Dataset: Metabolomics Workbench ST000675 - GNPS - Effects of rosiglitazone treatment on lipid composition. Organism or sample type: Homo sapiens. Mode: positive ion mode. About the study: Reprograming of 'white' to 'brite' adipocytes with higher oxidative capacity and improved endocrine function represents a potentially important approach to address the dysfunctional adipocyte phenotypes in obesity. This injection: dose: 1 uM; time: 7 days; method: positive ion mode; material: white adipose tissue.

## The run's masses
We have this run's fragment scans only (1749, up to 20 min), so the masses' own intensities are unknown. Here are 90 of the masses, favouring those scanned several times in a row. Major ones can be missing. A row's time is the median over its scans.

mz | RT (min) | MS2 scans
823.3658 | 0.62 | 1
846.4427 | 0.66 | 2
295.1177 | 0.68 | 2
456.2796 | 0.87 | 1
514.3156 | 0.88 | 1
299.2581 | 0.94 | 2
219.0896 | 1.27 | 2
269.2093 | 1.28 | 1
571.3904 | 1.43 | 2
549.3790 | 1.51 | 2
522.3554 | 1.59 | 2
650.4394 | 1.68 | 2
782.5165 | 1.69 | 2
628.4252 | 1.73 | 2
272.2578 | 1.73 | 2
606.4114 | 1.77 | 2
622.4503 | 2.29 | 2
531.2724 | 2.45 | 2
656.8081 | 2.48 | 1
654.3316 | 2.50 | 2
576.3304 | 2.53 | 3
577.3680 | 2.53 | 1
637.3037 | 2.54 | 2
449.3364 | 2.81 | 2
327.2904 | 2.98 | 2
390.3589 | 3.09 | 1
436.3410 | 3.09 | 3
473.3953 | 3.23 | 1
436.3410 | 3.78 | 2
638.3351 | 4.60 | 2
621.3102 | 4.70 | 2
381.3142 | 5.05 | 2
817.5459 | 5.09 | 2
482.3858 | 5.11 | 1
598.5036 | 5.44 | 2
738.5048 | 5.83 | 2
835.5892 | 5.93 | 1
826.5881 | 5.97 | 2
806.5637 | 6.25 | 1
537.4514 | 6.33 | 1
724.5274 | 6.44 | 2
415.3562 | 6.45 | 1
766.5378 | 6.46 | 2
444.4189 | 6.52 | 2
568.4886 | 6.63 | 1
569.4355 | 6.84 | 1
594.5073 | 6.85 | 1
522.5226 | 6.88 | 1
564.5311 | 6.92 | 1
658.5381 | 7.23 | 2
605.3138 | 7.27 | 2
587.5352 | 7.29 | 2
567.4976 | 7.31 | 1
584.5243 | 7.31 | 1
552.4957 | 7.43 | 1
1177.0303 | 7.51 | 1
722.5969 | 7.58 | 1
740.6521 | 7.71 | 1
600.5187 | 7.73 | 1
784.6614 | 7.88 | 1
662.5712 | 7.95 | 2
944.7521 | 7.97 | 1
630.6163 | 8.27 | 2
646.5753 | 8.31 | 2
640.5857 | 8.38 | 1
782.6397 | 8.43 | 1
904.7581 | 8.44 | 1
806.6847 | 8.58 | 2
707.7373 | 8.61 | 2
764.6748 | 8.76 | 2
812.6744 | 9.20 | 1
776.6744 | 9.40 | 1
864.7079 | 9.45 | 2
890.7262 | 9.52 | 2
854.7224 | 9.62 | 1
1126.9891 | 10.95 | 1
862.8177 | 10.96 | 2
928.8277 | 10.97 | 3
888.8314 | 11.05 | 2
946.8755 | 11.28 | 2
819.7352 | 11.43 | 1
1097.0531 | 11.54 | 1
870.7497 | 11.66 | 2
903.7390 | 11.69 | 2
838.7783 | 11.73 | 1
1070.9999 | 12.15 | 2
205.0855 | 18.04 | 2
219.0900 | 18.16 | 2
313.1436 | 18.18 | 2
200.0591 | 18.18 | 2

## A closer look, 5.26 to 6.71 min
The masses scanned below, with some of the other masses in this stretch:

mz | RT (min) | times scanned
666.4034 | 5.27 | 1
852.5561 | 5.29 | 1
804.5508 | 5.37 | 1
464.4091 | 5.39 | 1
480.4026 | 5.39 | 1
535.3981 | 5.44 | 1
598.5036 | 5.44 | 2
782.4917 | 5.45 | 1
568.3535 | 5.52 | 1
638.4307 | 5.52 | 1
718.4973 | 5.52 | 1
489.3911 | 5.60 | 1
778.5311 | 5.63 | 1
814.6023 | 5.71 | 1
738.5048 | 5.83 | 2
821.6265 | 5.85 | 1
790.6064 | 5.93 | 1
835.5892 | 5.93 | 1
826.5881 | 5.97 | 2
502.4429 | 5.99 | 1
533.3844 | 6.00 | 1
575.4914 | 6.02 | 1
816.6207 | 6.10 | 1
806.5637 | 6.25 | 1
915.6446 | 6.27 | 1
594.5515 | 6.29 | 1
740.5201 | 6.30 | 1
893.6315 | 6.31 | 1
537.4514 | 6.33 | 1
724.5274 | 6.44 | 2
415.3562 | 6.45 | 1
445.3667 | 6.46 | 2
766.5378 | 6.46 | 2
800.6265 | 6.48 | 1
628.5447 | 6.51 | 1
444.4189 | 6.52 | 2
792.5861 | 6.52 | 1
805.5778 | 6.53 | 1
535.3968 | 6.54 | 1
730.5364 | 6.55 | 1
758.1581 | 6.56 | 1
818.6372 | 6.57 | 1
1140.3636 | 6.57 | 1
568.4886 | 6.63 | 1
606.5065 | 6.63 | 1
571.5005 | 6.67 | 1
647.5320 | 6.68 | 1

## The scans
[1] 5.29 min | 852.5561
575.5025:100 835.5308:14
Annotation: C43H83NO13P+; most likely C43H79O13P as [M+NH4]+. No structure assigned. Class: Glycerophospholipids.
Peak formulas, by exact mass:
  575.5025 C37H67O4+
  835.5308 C43H80O13P+

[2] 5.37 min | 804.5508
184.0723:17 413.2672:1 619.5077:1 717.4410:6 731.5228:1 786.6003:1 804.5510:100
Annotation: phosphatidylcholine; PC 38:7; C46H78NO8P; [M+H]+.
Peak formulas, by exact mass:
  184.0723 C5H15NO4P+
  804.5510 precursor

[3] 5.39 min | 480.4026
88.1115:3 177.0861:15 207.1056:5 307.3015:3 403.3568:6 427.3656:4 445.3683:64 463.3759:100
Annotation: C29H54NO4+; most likely C29H50O4 as [M+NH4]+. No structure assigned.
Possible structures for C29H50O4 [M+NH4]+ (probability):
  CC1=C(CCC(C)(O)CCCC(C)CCCC(C)CCCC(C)C)C(=O)C2(C)OC2(C)C1=O (0.16)
  Alpha-Tocospiro A, CC(=O)C1(O)C(C)=C(C)C(=O)C12CCC(C)(CCCC(C)CCCC(C)CCCC(C)C)O2 (0.15)
  CC1=C(C)C(=O)C2(CCC(C)(O)CCCC(C)CCCC(C)CCCC(C)C)OC2(C)C1=O (0.10)
  CC1=C2CCC(C)(CCCC(C)CCCC(C)CCCC(C)C)OC23OC3(C)C(C)(O)C1=O (0.07)
  CC(=O)C12OC(C)(CCCC(C)CCCC(C)CCCC(C)C)CCC1(O)C(=O)C(C)=C2C (0.05)
  something else (0.47)
Peak formulas, by exact mass:
  403.3568 C27H47O2+
  445.3683 C29H49O3+
  463.3759 C29H51O4+

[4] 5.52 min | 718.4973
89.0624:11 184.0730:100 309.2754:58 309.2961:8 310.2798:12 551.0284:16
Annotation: C38H73NO9P+; most likely C38H74NO10P as [M+H-H2O]+. No structure assigned. Class: Glycerophospholipids.
Peak formulas, by exact mass:
  184.0730 C5H15NO4P+

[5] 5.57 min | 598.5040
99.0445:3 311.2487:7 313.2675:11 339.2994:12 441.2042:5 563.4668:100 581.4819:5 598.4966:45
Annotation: Best ion formula, uncertain: C35H68NO6+.
Peak formulas, by exact mass:
  563.4668 C35H63O5+

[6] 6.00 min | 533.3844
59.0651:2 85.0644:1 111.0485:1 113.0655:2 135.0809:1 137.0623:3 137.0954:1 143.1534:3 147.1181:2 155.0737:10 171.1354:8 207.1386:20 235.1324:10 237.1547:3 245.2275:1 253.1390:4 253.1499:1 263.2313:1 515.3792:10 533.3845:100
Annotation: By mass alone: 143.1534 C8H19N2+, 135.0809 C9H11O+.

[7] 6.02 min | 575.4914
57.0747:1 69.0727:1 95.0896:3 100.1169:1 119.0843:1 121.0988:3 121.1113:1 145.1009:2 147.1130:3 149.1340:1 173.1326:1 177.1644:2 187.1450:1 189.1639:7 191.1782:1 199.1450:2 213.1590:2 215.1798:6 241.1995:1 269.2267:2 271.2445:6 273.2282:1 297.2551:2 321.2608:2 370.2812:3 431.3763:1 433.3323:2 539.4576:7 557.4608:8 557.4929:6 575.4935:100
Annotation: By mass alone: 173.1326 C13H17+, 145.1009 C11H13+.

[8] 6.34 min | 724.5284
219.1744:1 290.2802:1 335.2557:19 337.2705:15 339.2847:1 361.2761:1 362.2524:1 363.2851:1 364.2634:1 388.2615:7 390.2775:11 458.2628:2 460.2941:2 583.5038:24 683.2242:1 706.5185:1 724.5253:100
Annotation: Tentatively the lipid PE O-36:5 (C41H74NO7P, [M+H]+).
Peak formulas, by exact mass:
  219.1744 C15H23O+
  335.2557 C21H35O3+
  724.5253 precursor

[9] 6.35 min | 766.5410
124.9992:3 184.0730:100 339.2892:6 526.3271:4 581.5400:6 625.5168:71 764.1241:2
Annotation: Best ion formula, uncertain: C43H77NO8P+. This scan alone may not settle the call.
Peak formulas, by exact mass:
  184.0730 C5H15NO4P+
  339.2892 C21H39O3+
  526.3271 C28H49NO6P+

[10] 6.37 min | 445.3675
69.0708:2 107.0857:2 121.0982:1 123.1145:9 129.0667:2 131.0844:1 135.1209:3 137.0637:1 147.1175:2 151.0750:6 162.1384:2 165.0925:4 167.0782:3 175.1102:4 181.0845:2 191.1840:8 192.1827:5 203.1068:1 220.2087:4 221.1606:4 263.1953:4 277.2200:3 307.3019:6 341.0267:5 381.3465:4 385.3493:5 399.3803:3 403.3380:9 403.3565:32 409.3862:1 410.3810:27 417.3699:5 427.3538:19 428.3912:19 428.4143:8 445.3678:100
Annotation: Best ion formula, uncertain: C29H49O3+.

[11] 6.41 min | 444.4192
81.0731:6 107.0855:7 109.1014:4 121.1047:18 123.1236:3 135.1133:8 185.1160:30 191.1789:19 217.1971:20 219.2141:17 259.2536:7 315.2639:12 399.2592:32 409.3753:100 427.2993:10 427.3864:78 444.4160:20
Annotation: The ion is C30H54NO+. Some main peaks are unassigned, so the spectrum may be mixed.

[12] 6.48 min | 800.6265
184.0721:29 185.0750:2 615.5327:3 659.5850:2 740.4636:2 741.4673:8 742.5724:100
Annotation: Tentatively the lipid SM 39:4;O3 (C44H83N2O7P, [M+NH4]+). This scan alone may not settle the call.
Peak formulas, by exact mass:
  742.5724 C42H81NO7P+

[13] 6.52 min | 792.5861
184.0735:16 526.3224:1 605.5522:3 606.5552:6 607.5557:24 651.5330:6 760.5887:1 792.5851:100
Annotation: ether phosphatidylcholine; PC O-38:6; C46H82NO7P; [M+H]+.
Peak formulas, by exact mass:
  184.0735 C5H15NO4P+
  605.5522 C39H73O4+
  606.5552 C35H77NO4P+
  792.5851 precursor

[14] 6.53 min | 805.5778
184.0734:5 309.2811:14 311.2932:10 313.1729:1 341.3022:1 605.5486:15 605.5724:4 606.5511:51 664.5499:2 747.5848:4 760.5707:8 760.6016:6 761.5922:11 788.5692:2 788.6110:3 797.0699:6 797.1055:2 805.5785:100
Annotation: Elutes with scan 12, and the two masses fit one molecule, C44H83N2O7P, as [M+NH4]+ there and [M+Na]+ here. From this scan alone: Best ion formula, uncertain: C47H82O8P+. This ion alone may not settle the call.
Peak formulas, by exact mass:
  311.2932 C20H39O2+
  605.5486 C39H73O4+
  805.5785 precursor

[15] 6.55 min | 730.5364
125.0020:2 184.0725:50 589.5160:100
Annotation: The ion is C40H77NO8P+. Class: Glycerophospholipids.
Peak formulas, by exact mass:
  184.0725 C5H15NO4P+
  589.5160 C38H69O4+

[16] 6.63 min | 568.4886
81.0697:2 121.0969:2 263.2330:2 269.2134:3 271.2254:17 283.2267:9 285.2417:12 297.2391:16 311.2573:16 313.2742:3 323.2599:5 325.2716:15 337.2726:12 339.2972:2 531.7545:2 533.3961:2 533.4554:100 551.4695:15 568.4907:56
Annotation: C34H66NO5+; most likely C34H62O5 as [M+NH4]+. No structure assigned. Class: Glycerolipids.
Peak formulas, by exact mass:
  271.2254 C16H31O3+
  283.2267 C17H31O3+
  285.2417 C17H33O3+
  311.2573 C19H35O3+
  323.2599 C20H35O3+
  325.2716 C20H37O3+
  337.2726 C21H37O3+
  533.4554 C34H61O4+
  551.4695 C34H63O5+
  568.4907 precursor

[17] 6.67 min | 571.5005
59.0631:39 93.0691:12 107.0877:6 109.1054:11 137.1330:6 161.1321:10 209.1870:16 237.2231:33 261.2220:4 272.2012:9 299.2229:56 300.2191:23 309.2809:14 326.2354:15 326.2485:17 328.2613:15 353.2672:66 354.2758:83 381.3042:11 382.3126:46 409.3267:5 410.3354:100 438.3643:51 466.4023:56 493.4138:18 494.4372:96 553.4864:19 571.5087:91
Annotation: Best ion formula, uncertain: C33H67N2O5+. This ion alone may not settle the call.

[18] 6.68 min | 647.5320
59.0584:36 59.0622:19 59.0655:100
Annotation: The ion is C39H71N2O5+. This ion alone may not settle the call.

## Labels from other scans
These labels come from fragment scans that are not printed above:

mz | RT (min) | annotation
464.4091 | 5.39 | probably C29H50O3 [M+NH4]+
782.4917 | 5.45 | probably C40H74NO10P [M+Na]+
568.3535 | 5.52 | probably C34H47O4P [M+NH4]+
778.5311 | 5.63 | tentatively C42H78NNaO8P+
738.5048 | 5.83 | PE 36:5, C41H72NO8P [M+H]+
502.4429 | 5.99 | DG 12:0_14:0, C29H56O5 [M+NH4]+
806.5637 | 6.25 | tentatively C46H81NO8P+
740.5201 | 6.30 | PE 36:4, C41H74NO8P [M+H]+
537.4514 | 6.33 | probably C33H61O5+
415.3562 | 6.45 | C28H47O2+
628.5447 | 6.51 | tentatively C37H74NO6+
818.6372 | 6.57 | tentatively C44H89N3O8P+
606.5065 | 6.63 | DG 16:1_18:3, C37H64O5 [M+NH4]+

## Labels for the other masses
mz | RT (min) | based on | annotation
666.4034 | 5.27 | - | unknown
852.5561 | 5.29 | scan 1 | probably C43H79O13P [M+NH4]+
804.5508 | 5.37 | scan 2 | PC 38:7, C46H78NO8P [M+H]+
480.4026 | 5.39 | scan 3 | probably C29H50O4 [M+NH4]+
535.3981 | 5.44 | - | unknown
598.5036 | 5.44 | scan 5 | tentatively C35H68NO6+
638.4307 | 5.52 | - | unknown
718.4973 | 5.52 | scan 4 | probably C38H74NO10P [M+H-H2O]+
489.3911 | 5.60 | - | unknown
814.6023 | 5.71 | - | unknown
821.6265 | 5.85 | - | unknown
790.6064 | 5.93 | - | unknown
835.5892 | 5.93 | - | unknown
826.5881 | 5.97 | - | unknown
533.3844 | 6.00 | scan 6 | unknown
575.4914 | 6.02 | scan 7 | unknown
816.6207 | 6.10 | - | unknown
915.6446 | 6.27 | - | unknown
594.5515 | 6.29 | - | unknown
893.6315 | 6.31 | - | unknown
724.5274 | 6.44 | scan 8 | tentatively PE O-36:5, C41H74NO7P [M+H]+
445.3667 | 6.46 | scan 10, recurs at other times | tentatively C29H49O3+ (perhaps background, or a peak's tail)
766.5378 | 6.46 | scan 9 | tentatively C43H77NO8P+
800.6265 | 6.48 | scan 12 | tentatively SM 39:4;O3, C44H83N2O7P [M+NH4]+
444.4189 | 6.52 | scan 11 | probably C30H54NO+ (the spectrum may be mixed)
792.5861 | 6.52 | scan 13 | PC O-38:6, C46H82NO7P [M+H]+
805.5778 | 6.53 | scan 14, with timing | tentatively C47H82O8P+, though it may just be [M+Na]+ of the molecule that gives 800.6265 (tentatively SM 39:4;O3)
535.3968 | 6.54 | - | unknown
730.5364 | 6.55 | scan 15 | C40H77NO8P+
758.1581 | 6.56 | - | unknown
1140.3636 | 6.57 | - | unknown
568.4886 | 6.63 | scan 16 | probably C34H62O5 [M+NH4]+
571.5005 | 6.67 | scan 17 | tentatively C33H67N2O5+
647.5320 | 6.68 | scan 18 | probably C39H71N2O5+